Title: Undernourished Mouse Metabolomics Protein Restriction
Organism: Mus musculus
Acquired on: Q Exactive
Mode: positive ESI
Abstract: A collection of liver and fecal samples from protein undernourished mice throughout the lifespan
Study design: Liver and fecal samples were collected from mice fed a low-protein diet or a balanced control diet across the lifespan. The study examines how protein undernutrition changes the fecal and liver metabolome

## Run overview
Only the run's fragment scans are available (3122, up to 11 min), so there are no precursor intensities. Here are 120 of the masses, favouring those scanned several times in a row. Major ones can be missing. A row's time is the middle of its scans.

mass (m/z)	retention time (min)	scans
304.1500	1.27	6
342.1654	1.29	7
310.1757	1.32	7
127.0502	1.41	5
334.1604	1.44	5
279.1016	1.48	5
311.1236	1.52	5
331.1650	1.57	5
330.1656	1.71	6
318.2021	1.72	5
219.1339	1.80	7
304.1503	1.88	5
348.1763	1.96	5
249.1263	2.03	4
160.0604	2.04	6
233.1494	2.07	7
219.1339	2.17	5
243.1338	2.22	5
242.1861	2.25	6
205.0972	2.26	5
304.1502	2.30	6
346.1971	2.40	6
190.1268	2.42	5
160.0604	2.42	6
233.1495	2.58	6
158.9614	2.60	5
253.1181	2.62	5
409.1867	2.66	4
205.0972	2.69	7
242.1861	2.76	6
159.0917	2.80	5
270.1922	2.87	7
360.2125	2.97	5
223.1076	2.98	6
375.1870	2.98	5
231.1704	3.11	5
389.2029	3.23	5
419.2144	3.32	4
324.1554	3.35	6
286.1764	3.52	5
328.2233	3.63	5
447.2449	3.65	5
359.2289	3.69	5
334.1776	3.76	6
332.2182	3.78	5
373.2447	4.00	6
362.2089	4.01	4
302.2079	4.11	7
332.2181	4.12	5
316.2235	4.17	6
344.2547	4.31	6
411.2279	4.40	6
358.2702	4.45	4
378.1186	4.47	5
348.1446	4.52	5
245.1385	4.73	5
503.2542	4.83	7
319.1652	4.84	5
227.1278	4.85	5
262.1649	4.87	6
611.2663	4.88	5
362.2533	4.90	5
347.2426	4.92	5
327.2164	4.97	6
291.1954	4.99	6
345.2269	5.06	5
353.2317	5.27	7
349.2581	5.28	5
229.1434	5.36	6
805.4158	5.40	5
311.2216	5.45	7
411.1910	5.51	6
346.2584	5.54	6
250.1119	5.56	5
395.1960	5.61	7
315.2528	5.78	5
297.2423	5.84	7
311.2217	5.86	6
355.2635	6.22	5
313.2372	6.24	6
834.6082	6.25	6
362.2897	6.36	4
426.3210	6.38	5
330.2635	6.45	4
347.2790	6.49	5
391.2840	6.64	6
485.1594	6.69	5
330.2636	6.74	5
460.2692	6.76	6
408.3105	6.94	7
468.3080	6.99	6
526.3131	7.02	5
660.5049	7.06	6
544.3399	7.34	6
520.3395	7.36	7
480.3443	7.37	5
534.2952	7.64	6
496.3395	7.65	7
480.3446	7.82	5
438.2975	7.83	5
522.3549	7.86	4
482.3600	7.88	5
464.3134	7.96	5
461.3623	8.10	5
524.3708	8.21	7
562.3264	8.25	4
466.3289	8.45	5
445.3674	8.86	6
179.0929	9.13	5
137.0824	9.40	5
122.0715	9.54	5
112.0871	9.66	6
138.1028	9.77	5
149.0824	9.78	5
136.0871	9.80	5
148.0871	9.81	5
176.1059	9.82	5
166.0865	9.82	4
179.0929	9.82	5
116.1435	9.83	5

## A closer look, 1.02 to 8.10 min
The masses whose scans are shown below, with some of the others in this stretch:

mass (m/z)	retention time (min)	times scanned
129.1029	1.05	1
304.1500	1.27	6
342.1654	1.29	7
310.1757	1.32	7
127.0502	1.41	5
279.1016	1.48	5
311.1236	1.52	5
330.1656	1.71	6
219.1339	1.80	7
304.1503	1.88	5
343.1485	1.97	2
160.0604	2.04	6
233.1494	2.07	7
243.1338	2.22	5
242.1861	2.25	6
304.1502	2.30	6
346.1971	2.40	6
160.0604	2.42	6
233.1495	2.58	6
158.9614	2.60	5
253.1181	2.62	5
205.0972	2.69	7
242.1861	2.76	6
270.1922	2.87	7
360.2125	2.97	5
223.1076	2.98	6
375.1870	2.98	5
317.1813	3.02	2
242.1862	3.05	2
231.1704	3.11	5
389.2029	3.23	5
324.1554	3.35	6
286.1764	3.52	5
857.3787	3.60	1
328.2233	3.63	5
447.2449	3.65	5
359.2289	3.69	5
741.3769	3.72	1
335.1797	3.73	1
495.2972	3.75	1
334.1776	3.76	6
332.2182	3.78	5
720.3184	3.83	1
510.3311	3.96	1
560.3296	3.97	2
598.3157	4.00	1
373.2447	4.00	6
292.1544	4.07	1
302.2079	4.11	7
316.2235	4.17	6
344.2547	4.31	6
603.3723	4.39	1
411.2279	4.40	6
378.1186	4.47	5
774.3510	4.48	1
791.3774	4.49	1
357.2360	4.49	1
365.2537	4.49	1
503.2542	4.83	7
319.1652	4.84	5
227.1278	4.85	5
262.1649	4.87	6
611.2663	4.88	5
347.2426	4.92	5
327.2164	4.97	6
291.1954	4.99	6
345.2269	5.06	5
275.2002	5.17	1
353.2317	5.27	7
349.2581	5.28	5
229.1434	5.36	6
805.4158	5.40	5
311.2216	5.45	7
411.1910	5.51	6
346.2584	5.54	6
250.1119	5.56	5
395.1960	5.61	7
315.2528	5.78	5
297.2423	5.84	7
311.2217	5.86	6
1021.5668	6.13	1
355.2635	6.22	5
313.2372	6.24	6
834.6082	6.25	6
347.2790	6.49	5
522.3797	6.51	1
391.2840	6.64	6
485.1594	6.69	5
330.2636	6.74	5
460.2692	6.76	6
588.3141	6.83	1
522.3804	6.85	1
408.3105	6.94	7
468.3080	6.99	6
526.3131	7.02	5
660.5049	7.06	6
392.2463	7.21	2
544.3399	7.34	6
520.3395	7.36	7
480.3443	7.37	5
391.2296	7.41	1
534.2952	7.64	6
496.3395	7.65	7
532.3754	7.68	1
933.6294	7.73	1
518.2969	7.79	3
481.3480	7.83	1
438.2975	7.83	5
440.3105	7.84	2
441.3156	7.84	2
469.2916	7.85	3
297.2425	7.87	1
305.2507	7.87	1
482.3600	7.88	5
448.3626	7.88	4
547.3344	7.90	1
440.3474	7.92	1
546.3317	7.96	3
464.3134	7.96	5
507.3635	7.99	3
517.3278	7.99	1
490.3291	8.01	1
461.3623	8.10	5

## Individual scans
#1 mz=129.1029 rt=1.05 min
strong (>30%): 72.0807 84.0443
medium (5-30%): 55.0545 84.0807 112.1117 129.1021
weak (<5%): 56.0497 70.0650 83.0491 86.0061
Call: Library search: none. No confident formula. Losses from the precursor: CH3NO to 84.0807, C2H7N to 84.0443. Low-mass fragments fit 84.0807 C5H10N+, 84.0443 C4H6NO+, 72.0807 C4H10N+, 55.0545 C4H7+. Often a marker: 84.0807 (lysine or pipecolate immonium), 84.0443 (glutamate or glutamine fragment); isomers are possible.

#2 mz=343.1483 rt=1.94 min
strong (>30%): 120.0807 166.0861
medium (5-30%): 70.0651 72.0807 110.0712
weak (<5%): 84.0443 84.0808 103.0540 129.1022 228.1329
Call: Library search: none. No confident formula. Low-mass fragments fit 120.0807 C8H10N+, 110.0712 C5H8N3+, 72.0807 C4H10N+, 70.0651 C4H8N+. Often a marker: 120.0807 (phenylalanine immonium); isomers are possible.

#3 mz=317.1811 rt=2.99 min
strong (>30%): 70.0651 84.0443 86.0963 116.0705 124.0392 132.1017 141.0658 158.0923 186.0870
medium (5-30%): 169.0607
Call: [M+H]+ of C13H24N4O5; a weak lead is Asn-Ala-Ile, CCC(C)C(NC(=O)C(C)NC(=O)C(N)CC(N)=O)C(=O)O or something close to it. Likely class: Polypeptides.
Candidates for C13H24N4O5 [M+H]+, with the chance of each:
- Asn-Ala-Ile, CCC(C)C(NC(=O)C(C)NC(=O)C(N)CC(N)=O)C(=O)O 0.40
- Asn-Ala-Leu, CC(C)CC(NC(=O)C(C)NC(=O)C(N)CC(N)=O)C(=O)O 0.09
- other 0.51
Fragment ions:
- 70.0651: C4H8N+
- 84.0443: C4H6NO+
- 86.0963: C5H12N+
- 116.0705: C5H10NO2+
- 124.0392: C6H6NO2+
- 132.1017: C6H14NO2+
- 141.0658: C6H9N2O2+
- 158.0923: C6H12N3O2+
- 169.0607: C7H9N2O3+
- 186.0870: C7H12N3O3+

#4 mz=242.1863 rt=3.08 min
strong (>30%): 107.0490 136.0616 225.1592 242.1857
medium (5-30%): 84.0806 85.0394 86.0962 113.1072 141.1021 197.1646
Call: Ion formula C12H24N3O2+; adduct and structure open. This scan alone may not settle the call.
Candidates for C12H23N3O2 [M+H]+, with the chance of each:
- 3-(4-aminobutyl)-6-(2-methylpropyl)piperazine-2,5-dione, CC(C)CC1NC(=O)C(CCCCN)NC1=O 0.33
- 3-(4-aminobutyl)-6-[(2S)-butan-2-yl]piperazine-2,5-dione, CCC(C)C1NC(=O)C(CCCCN)NC1=O (in silico) 0.08
- other 0.59
Fragment ions:
- 84.0806: C5H10N+
- 85.0394: C3H5N2O+
- 86.0962: C5H12N+
- 107.0490: C7H7O+
- 113.1072: C6H13N2+
- 141.1021: C7H13N2O+
- 197.1646: C11H21N2O+ loss of CH3NO
- 225.1592: C12H21N2O2+ loss of NH3
- 242.1857: precursor

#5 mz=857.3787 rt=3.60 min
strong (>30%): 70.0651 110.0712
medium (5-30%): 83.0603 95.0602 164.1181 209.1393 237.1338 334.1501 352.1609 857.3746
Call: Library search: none. No confident formula. Low-mass fragments fit 164.1181 C9H14N3+, 110.0712 C5H8N3+, 95.0602 C5H7N2+, 83.0603 C4H7N2+, 70.0651 C4H8N+. Often a marker: 110.0712 (histidine immonium), 70.0651 (proline immonium); isomers are possible.

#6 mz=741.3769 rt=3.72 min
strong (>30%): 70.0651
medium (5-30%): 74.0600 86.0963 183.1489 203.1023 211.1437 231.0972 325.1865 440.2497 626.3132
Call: Best ion formula, uncertain: C32H53N8O12+.
Candidates for C32H52N8O12 [M+H]+, with the chance of each:
- CC(C)CC(NC(=O)C1CCCN1C(=O)C(C)NC(=O)C(CCC(=O)O)NC(=O)C(N)C(C)O)C(=O)NC(CC(N)=O)C(=O)N1CCCC1C(=O)O (in silico) 0.12
- other 0.88
Fragment ions:
- 70.0651: C4H8N+
- 74.0600: C3H8NO+
- 86.0963: C5H12N+
- 183.1489: C10H19N2O+
- 203.1023: C8H15N2O4+
- 211.1437: C11H19N2O2+
- 231.0972: C9H15N2O5+
- 626.3132: C27H44N7O10+

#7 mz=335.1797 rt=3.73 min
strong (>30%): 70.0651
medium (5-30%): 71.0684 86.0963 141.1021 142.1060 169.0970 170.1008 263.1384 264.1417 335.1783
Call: [M+H]+ of C17H23N3O4; a weak lead is Ala-Pro-Phe, CC(N)C(=O)N1CCCC1C(=O)NC(Cc1ccccc1)C(=O)O or something close to it. The selected precursor is its M+1 isotope peak.

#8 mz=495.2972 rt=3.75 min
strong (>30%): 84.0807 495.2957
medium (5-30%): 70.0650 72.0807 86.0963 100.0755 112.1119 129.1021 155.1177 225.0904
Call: Likely formula C28H38N4O4 ([M+H]+, ion C28H39N4O4+).
Candidates for C28H38N4O4 [M+H]+, with the chance of each:
- O=C1CC2NCCCNCCCCN(CCCN1)C(=O)CCc1ccc(O)c(c1)Oc1ccc2cc1 (in silico) 0.17
- other 0.83
Fragment ions:
- 70.0650: C4H8N+
- 72.0807: C4H10N+
- 84.0807: C5H10N+
- 86.0963: C5H12N+
- 100.0755: C5H10NO+
- 112.1119: C7H14N+
- 129.1021: C6H13N2O+
- 155.1177: C8H15N2O+
- 225.0904: C15H13O2+
- 495.2957: precursor

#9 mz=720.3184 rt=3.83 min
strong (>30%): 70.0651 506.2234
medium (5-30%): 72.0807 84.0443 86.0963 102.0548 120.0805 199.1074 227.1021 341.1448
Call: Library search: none. Ranked ion formulas (unconfirmed): C31H50N3O16+, score 0.60. Under C31H50N3O16+: fragment formulas: 506.2234 C22H36NO12+, 341.1448 C13H25O10+, 227.1021 C10H15N2O4+, 199.1074 C9H15N2O3+, 120.0805 C8H10N+, 102.0548 C4H8NO2+, 86.0963 C5H12N+, 84.0443 C4H6NO+, 72.0807 C4H10N+, 70.0651 C4H8N+.

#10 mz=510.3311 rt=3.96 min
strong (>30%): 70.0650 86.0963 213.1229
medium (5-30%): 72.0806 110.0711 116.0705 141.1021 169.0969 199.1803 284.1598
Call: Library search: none. No confident formula. Low-mass fragments fit 169.0969 C8H13N2O2+, 141.1021 C7H13N2O+, 116.0705 C5H10NO2+, 110.0711 C5H8N3+, 86.0963 C5H12N+, 72.0806 C4H10N+, 70.0650 C4H8N+. Often a marker: 110.0711 (histidine immonium), 86.0963 (leucine or isoleucine immonium), 70.0650 (proline immonium); isomers are possible.

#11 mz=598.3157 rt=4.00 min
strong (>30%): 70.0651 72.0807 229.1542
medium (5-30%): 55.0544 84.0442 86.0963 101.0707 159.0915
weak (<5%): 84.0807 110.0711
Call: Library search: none. Ranked ion formulas (unconfirmed): C29H48N3O8S+, score 0.09. Low-mass fragments fit 159.0915 C10H11N2+, 101.0707 C4H9N2O+, 86.0963 C5H12N+, 84.0442 C4H6NO+, 72.0807 C4H10N+, 70.0651 C4H8N+, 55.0544 C4H7+. Often a marker: 70.0651 (proline immonium); isomers are possible.

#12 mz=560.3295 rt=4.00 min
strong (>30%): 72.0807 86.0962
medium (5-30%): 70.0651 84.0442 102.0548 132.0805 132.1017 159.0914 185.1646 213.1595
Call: Likely formula C25H45N5O9 ([M+H]+, ion C25H46N5O9+). Likely class: Carboxylic acids and derivatives.
Fragment ions:
- 70.0651: C4H8N+
- 72.0807: C4H10N+
- 84.0442: C4H6NO+
- 86.0962: C5H12N+
- 102.0548: C4H8NO2+
- 132.0805: C9H10N+
- 132.1017: C6H14NO2+
- 159.0914: C10H11N2+
- 185.1646: C10H21N2O+
- 213.1595: C11H21N2O2+

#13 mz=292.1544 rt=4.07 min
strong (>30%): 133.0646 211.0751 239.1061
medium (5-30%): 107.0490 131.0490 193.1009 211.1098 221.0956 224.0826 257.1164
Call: Ion formula C16H22NO4+; adduct and structure open.
Fragment ions:
- 107.0490: C7H7O+
- 131.0490: C9H7O+
- 133.0646: C9H9O+
- 193.1009: C15H13+
- 211.0751: C14H11O2+
- 221.0956: C16H13O+
- 224.0826: C15H12O2+•
- 239.1061: C16H15O2+ loss of 2 H2O + NH3
- 257.1164: C16H17O3+ loss of H2O + NH3

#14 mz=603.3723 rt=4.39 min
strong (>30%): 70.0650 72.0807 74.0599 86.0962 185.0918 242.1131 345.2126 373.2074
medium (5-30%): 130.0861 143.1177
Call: Best ion formula, uncertain: C27H51N6O9+.
Fragment ions:
- 70.0650: C4H8N+
- 72.0807: C4H10N+
- 74.0599: C3H8NO+
- 86.0962: C5H12N+
- 130.0861: C6H12NO2+
- 143.1177: C7H15N2O+
- 185.0918: C8H13N2O3+
- 242.1131: C10H16N3O4+
- 345.2126: C15H29N4O5+
- 373.2074: C16H29N4O6+

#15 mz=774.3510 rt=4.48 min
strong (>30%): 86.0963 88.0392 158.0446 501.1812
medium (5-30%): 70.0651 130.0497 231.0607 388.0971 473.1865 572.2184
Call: Likely formula C32H51N7O15 ([M+H]+, ion C32H52N7O15+).
Fragment ions:
- 70.0651: C4H8N+
- 86.0963: C5H12N+
- 88.0392: C3H6NO2+
- 130.0497: C5H8NO3+
- 158.0446: C6H8NO4+
- 231.0607: C8H11N2O6+
- 572.2184: C23H34N5O12+

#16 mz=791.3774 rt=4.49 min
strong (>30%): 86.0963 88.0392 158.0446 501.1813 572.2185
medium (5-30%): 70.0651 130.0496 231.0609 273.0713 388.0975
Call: Appears at about the same time as scan 15, and together they fit one molecule, C32H51N7O15, as [M+H]+ there and [M+NH4]+ here. That would make the ion C32H55N8O15+.
Fragment ions:
- 70.0651: C4H8N+
- 86.0963: C5H12N+
- 88.0392: C3H6NO2+
- 130.0496: C5H8NO3+
- 158.0446: C6H8NO4+
- 231.0609: C8H11N2O6+
- 273.0713: C10H13N2O7+
- 572.2185: C23H34N5O12+

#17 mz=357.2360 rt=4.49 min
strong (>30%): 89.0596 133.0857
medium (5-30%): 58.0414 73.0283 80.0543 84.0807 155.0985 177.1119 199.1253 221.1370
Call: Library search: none. No confident formula. Low-mass fragments fit 133.0857 C6H13O3+, 89.0596 C4H9O2+, 84.0807 C5H10N+, 73.0283 C3H5O2+. Often a marker: 133.0857 (polyethylene glycol unit), 89.0596 (polyethylene glycol unit); isomers are possible.

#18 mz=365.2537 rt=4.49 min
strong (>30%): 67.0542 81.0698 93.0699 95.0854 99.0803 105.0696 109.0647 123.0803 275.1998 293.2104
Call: Likely formula C18H36O7 ([M+H]+, ion C18H37O7+).
Fragment ions:
- 67.0542: C5H7+
- 81.0698: C6H9+
- 93.0699: C7H9+
- 95.0854: C7H11+
- 99.0803: C6H11O+
- 105.0696: C8H9+
- 109.0647: C7H9O+
- 123.0803: C8H11O+
- 275.1998: C18H27O2+
- 293.2104: C18H29O3+

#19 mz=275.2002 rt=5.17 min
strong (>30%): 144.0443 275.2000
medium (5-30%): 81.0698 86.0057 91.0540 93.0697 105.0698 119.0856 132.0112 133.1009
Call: Ion formula C18H27O2+; adduct and structure open. May be an in-source fragment.

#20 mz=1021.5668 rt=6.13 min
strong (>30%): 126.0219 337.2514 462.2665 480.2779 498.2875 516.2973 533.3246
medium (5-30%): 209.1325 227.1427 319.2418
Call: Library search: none. No confident formula.

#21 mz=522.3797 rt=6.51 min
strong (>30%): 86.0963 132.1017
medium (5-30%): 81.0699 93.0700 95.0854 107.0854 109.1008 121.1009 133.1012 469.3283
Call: Best ion formula, uncertain: C30H52NO6+. This scan alone may not settle the call.
Fragment ions:
- 81.0699: C6H9+
- 93.0700: C7H9+
- 95.0854: C7H11+
- 107.0854: C8H11+
- 109.1008: C8H13+
- 121.1009: C9H13+
- 133.1012: C10H13+

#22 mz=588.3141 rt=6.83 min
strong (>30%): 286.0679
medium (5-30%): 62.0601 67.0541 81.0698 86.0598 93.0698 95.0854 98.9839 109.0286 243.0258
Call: Best ion formula, uncertain: C25H51NO12P+. This scan alone may not settle the call.
Fragment ions:
- 62.0601: C2H8NO+
- 67.0541: C5H7+
- 81.0698: C6H9+
- 86.0598: C4H8NO+
- 93.0698: C7H9+
- 95.0854: C7H11+
- 98.9839: H4O4P+
- 109.0286: C6H5O2+
- 243.0258: C6H12O8P+
- 286.0679: C8H17NO8P+

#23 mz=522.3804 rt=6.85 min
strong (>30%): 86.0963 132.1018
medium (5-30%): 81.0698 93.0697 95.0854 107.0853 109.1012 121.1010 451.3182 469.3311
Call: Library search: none. Ranked ion formulas (unconfirmed): C30H52NO6+, score 0.26. Low-mass fragments fit 132.1018 C6H14NO2+, 121.1010 C9H13+, 109.1012 C8H13+, 107.0853 C8H11+, 95.0854 C7H11+, 93.0697 C7H9+, 86.0963 C5H12N+, 81.0698 C6H9+. Often a marker: 86.0963 (leucine or isoleucine immonium); isomers are possible.

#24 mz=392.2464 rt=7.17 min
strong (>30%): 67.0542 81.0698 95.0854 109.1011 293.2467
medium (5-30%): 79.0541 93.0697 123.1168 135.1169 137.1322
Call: Likely formula C19H34O5S ([M+NH4]+, ion C19H38NO5S+).
Fragment ions:
- 67.0542: C5H7+
- 79.0541: C6H7+
- 81.0698: C6H9+
- 93.0697: C7H9+
- 95.0854: C7H11+
- 109.1011: C8H13+
- 123.1168: C9H15+
- 135.1169: C10H15+
- 137.1322: C10H17+
- 293.2467: C19H33O2+

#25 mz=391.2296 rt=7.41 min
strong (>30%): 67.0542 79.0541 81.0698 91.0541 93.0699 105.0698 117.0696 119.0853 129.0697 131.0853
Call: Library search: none. Ranked ion formulas (unconfirmed): C23H35O3S+, score 0.68. Under C23H35O3S+: assigned product ions: 131.0853 C10H11+, 129.0697 C10H9+, 119.0853 C9H11+, 117.0696 C9H9+, 105.0698 C8H9+, 93.0699 C7H9+, 91.0541 C7H7+, 81.0698 C6H9+, 79.0541 C6H7+, 67.0542 C5H7+.

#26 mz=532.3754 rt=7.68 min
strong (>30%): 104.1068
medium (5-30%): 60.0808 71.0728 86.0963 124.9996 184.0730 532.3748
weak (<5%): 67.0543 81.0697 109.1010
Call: Tentatively the lipid LPC O-20:3 (C28H54NO6P, [M+H]+).
Fragment ions:
- 60.0808: C3H10N+
- 67.0543: C5H7+
- 81.0697: C6H9+
- 86.0963: C5H12N+
- 104.1068: C5H14NO+
- 124.9996: C2H6O4P+
- 184.0730: C5H15NO4P+
- 532.3748: precursor

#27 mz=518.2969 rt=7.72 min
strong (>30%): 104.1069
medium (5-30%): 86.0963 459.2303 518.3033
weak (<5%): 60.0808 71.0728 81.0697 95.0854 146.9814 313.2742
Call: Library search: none. Ranked ion formulas (unconfirmed): C25H44NO10+, score 0.18. Low-mass fragments fit 104.1069 C5H14NO+, 86.0963 C5H12N+. Often a marker: 104.1069 (choline), 86.0963 (leucine or isoleucine immonium); isomers are possible.

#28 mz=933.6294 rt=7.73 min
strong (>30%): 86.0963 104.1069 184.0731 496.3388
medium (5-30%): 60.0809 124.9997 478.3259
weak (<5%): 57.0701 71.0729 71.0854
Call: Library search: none. No confident formula. Low-mass fragments fit 104.1069 C5H14NO+, 86.0963 C5H12N+, 60.0809 C3H10N+. Often a marker: 104.1069 (choline); isomers are possible.

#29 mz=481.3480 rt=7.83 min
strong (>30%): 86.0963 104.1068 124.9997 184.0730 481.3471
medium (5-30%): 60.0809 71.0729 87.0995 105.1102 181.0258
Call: Ion formula C24H51NO6P+; adduct and structure open. Likely class: Glycerophospholipids. The selected precursor is its M+1 isotope peak.

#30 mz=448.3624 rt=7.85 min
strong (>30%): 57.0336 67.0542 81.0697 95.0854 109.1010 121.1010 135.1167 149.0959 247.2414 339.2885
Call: [M+NH4]+ of C24H46O6; a weak lead is Diglyceryl monooleate, CCCCCCCCC=CCCCCCCCC(=O)OCC(O)COCC(O)CO or something close to it. Likely class: Glycerolipids.
Candidates for C24H46O6 [M+NH4]+, with the chance of each:
- Diglyceryl monooleate, CCCCCCCCC=CCCCCCCCC(=O)OCC(O)COCC(O)CO 0.28
- [2-(2,3-dihydroxypropoxy)-3-hydroxypropyl] octadec-9-enoate, CCCCCCCCC=CCCCCCCCC(=O)OCC(CO)OCC(O)CO 0.09
- CCCCCCCCC=CCCCCCCCC(=O)OC(CO)COCC(O)CO 0.06
- other 0.57
Fragment ions:
- 57.0336: C3H5O+
- 67.0542: C5H7+
- 81.0697: C6H9+
- 95.0854: C7H11+
- 109.1010: C8H13+
- 121.1010: C9H13+
- 135.1167: C10H15+
- 149.0959: C10H13O+
- 339.2885: C21H39O3+

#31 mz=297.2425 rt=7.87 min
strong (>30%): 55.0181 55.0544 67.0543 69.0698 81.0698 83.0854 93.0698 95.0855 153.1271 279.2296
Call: Ion formula C18H33O3+; adduct and structure open. Likely class: Fatty Acyls.
Fragment ions:
- 55.0181: C3H3O+
- 55.0544: C4H7+
- 67.0543: C5H7+
- 69.0698: C5H9+
- 81.0698: C6H9+
- 83.0854: C6H11+
- 93.0698: C7H9+
- 95.0855: C7H11+
- 153.1271: C10H17O+

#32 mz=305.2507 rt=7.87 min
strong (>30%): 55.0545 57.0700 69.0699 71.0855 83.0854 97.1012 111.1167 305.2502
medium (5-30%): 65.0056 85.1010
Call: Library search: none. Ranked ion formulas (unconfirmed): C17H37O2S+, score 0.13. Low-mass fragments fit 97.1012 C7H13+, 85.1010 C6H13+, 83.0854 C6H11+, 71.0855 C5H11+, 69.0699 C5H9+, 57.0700 C4H9+, 55.0545 C4H7+.

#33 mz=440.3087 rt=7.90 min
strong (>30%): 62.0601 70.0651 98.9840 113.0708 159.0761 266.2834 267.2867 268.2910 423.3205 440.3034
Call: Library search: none. No confident formula. Low-mass fragments fit 159.0761 C6H11N2O3+, 113.0708 C5H9N2O+, 70.0651 C4H8N+, 62.0601 C2H8NO+. Often a marker: 70.0651 (proline immonium); isomers are possible.

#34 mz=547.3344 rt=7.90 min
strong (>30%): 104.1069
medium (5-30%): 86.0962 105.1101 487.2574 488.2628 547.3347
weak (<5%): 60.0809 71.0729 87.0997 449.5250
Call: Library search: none. Ranked ion formulas (unconfirmed): C28H48N2NaO7+, score 0.37. Low-mass fragments fit 104.1069 C5H14NO+, 86.0962 C5H12N+. Often a marker: 104.1069 (choline); isomers are possible.

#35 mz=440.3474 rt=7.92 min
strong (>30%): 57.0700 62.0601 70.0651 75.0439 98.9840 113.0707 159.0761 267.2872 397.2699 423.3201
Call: Tentatively the lipid FA 18:1 amide of citrulline (C24H45N3O4, [M+H]+).
Fragment ions:
- 57.0700: C4H9+
- 62.0601: C2H8NO+
- 70.0651: C4H8N+
- 75.0439: C3H7O2+
- 113.0707: C5H9N2O+
- 159.0761: C6H11N2O3+
- 423.3201: C24H43N2O4+ loss of NH3

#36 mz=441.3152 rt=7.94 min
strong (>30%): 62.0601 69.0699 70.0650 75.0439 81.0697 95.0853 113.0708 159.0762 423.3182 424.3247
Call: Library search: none. Ranked ion formulas (unconfirmed): C24H45N2O3S+, score 0.12. Low-mass fragments fit 159.0762 C6H11N2O3+, 113.0708 C5H9N2O+, 95.0853 C7H11+, 81.0697 C6H9+, 75.0439 C3H7O2+, 70.0650 C4H8N+, 69.0699 C5H9+, 62.0601 C2H8NO+. Often a marker: 70.0650 (proline immonium); isomers are possible.

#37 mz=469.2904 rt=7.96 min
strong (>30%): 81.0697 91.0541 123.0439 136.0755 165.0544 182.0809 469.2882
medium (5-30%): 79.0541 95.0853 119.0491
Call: Comes out with scan 30, and the two masses fit one molecule, C24H46O6, as [M+NH4]+ there and [M+K]+ here. From this scan alone: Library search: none. Ranked ion formulas (unconfirmed): C24H41N2O7+, score 0.57. Under C24H41N2O7+: assigned ions: 182.0809 C9H12NO3+, 165.0544 C9H9O3+, 136.0755 C8H10NO+, 123.0439 C7H7O2+, 119.0491 C8H7O+, 95.0853 C7H11+, 91.0541 C7H7+, 81.0697 C6H9+, 79.0541 C6H7+.

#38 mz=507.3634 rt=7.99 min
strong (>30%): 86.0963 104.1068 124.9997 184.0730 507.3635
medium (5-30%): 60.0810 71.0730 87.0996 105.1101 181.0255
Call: Likely the lipid LPC O-18:2 (C26H52NO6P, [M+H]+). The selected precursor is its M+1 isotope peak.

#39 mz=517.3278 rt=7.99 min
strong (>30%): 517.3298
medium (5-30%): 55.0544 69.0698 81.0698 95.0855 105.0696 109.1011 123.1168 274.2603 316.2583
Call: Best ion formula, uncertain: C29H50KO5+. Another ion of the same compound would help confirm this.
Fragment ions:
- 55.0544: C4H7+
- 69.0698: C5H9+
- 81.0698: C6H9+
- 95.0855: C7H11+
- 105.0696: C8H9+
- 109.1011: C8H13+
- 123.1168: C9H15+
- 517.3298: precursor

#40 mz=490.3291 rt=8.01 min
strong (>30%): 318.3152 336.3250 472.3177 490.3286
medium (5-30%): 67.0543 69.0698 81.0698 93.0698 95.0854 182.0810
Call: Likely formula C25H48NO6P ([M+H]+, ion C25H49NO6P+). Likely class: Glycerophospholipids.
Candidates for C25H48NO6P [M+H]+, with the chance of each:
- CCCCCC=CCC=CCC=CCCCCCCCNCCOP(=O)(O)OCC(O)CO (in silico) 0.06
- other 0.94
Fragment ions:
- 67.0543: C5H7+
- 69.0698: C5H9+
- 81.0698: C6H9+
- 93.0698: C7H9+
- 95.0854: C7H11+
- 182.0810: C9H12NO3+
- 318.3152: C22H40N+
- 336.3250: C22H42NO+
- 472.3177: C25H47NO5P+ loss of H2O
- 490.3286: precursor

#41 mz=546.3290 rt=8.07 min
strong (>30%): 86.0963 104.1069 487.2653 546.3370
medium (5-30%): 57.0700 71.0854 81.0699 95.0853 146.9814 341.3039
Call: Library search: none. No confident formula. Low-mass fragments fit 104.1069 C5H14NO+, 95.0853 C7H11+, 86.0963 C5H12N+, 81.0699 C6H9+, 71.0854 C5H11+, 57.0700 C4H9+. Often a marker: 104.1069 (choline), 86.0963 (leucine or isoleucine immonium); isomers are possible.

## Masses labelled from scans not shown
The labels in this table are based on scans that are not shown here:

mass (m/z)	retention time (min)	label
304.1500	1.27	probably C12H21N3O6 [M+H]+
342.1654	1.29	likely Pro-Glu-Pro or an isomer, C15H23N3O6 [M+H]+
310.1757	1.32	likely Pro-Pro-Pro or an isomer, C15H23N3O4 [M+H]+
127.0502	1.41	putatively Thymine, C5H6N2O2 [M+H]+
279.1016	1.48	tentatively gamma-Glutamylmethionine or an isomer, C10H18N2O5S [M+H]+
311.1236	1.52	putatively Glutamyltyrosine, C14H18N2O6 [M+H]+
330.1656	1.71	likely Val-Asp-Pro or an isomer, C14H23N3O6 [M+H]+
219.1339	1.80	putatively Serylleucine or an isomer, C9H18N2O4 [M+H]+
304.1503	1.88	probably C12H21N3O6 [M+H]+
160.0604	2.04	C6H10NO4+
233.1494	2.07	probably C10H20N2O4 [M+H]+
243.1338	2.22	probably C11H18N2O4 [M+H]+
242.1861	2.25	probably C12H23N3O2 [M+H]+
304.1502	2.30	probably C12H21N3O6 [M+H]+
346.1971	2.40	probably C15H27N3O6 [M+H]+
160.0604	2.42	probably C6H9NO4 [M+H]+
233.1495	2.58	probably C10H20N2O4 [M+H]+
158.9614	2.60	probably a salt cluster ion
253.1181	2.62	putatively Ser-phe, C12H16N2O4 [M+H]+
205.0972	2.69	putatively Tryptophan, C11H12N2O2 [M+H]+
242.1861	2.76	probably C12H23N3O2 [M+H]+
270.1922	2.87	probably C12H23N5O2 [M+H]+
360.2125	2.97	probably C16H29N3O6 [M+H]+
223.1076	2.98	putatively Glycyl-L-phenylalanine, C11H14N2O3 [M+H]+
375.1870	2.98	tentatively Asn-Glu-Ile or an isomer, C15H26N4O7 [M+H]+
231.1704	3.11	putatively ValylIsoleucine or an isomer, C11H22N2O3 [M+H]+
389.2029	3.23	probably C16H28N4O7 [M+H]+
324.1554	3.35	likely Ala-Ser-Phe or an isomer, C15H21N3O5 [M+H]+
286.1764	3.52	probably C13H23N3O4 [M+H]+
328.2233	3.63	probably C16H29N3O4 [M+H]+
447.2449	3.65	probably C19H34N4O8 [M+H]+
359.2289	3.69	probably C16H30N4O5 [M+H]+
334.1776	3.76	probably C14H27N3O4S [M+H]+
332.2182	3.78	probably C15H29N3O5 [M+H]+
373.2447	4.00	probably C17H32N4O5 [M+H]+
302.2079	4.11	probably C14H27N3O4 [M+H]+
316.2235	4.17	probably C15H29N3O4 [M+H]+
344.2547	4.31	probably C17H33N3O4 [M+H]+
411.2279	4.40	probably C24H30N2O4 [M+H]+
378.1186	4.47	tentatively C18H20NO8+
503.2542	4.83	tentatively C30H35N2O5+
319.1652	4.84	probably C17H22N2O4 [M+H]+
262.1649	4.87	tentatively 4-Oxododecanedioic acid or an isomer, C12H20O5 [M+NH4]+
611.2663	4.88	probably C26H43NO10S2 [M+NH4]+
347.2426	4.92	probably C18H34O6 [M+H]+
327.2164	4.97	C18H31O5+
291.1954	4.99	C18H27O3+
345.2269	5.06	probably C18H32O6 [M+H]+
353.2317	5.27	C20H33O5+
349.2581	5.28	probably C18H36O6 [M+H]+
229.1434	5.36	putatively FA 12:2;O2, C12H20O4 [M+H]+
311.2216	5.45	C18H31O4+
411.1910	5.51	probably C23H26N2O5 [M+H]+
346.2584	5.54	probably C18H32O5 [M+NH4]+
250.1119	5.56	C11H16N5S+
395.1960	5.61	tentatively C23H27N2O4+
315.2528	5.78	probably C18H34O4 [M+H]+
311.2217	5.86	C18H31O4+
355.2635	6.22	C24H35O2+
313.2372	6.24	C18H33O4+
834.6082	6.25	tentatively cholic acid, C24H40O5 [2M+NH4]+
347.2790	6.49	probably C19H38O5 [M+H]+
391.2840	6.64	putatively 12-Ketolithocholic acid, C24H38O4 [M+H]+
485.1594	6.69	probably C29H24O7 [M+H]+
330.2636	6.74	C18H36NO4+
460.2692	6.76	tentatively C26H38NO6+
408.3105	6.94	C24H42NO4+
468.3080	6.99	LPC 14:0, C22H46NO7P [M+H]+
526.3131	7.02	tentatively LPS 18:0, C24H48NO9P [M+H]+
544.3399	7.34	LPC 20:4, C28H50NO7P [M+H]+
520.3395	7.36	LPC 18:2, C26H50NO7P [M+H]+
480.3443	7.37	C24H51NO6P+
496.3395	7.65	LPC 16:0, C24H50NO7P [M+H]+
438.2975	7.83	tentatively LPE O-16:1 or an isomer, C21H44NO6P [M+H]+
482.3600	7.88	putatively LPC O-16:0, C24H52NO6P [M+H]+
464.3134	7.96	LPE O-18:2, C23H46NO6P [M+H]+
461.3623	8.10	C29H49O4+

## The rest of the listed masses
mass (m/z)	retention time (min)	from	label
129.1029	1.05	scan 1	no label
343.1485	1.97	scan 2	no label
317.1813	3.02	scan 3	tentatively Asn-Ala-Ile or an isomer, C13H24N4O5 [M+H]+
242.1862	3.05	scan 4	probably C12H24N3O2+
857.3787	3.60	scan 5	no label
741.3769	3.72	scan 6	tentatively C32H53N8O12+
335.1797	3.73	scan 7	perhaps an isotope peak of C17H24N3O4+
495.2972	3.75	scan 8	probably C28H38N4O4 [M+H]+
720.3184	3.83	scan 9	no label
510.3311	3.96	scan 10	no label
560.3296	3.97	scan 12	probably C25H45N5O9 [M+H]+
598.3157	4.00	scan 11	no label
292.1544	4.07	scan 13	C16H22NO4+
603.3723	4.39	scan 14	tentatively C27H51N6O9+
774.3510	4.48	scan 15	probably C32H51N7O15 [M+H]+
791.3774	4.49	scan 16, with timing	probably [M+NH4]+ of the molecule that gives 774.3510 (C32H51N7O15)
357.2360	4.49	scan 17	no label
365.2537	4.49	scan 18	probably C18H36O7 [M+H]+
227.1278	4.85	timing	probably [M+H-H2O]+ of the molecule that gives 262.1649 (tentatively 4-Oxododecanedioic acid or an isomer)
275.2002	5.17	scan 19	probably C18H27O2+
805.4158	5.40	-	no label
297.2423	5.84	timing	probably [M+H-H2O]+ of the molecule that gives 315.2528 (C18H34O4)
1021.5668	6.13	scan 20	no label
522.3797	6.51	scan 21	tentatively C30H52NO6+
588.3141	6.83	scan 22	tentatively C25H51NO12P+
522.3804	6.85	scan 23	no label
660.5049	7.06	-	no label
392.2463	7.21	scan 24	probably C19H34O5S [M+NH4]+
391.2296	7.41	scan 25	no label
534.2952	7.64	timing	probably [M+K]+ of the molecule that gives 496.3395 (LPC 16:0)
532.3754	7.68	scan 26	tentatively LPC O-20:3, C28H54NO6P [M+H]+
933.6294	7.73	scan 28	no label
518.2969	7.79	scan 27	no label
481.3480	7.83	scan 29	perhaps an isotope peak of C24H51NO6P+
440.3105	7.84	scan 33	no label
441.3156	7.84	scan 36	no label
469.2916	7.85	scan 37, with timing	probably [M+K]+ of the molecule that gives 448.3626 (tentatively Diglyceryl monooleate or an isomer)
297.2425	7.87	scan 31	C18H33O3+
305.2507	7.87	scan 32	no label
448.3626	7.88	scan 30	tentatively Diglyceryl monooleate or an isomer, C24H46O6 [M+NH4]+
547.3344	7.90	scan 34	no label
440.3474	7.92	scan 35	tentatively FA 18:1 amide of citrulline, C24H45N3O4 [M+H]+
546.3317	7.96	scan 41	no label
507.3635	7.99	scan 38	perhaps an isotope peak of C26H53NO6P+
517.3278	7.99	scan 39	tentatively C29H50KO5+
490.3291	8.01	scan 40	probably C25H48NO6P [M+H]+

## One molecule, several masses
- At 4.48 min, 2 masses probably come from one molecule, C32H51N7O15: 774.3510 [M+H]+ and 791.3774 [M+NH4]+.
- At 4.87 min, 2 masses probably come from one molecule, tentatively 4-Oxododecanedioic acid or an isomer (C12H20O5): 262.1649 [M+NH4]+ and 227.1278 [M+H-H2O]+.
- At 5.78 min, 2 masses probably come from one molecule, C18H34O4: 315.2528 [M+H]+ and 297.2423 [M+H-H2O]+.
- At 7.65 min, 2 masses probably come from one molecule, LPC 16:0 (C24H50NO7P): 496.3395 [M+H]+ and 534.2952 [M+K]+.
- At 7.88 min, 2 masses probably come from one molecule, tentatively Diglyceryl monooleate or an isomer (C24H46O6): 448.3626 [M+NH4]+ and 469.2916 [M+K]+.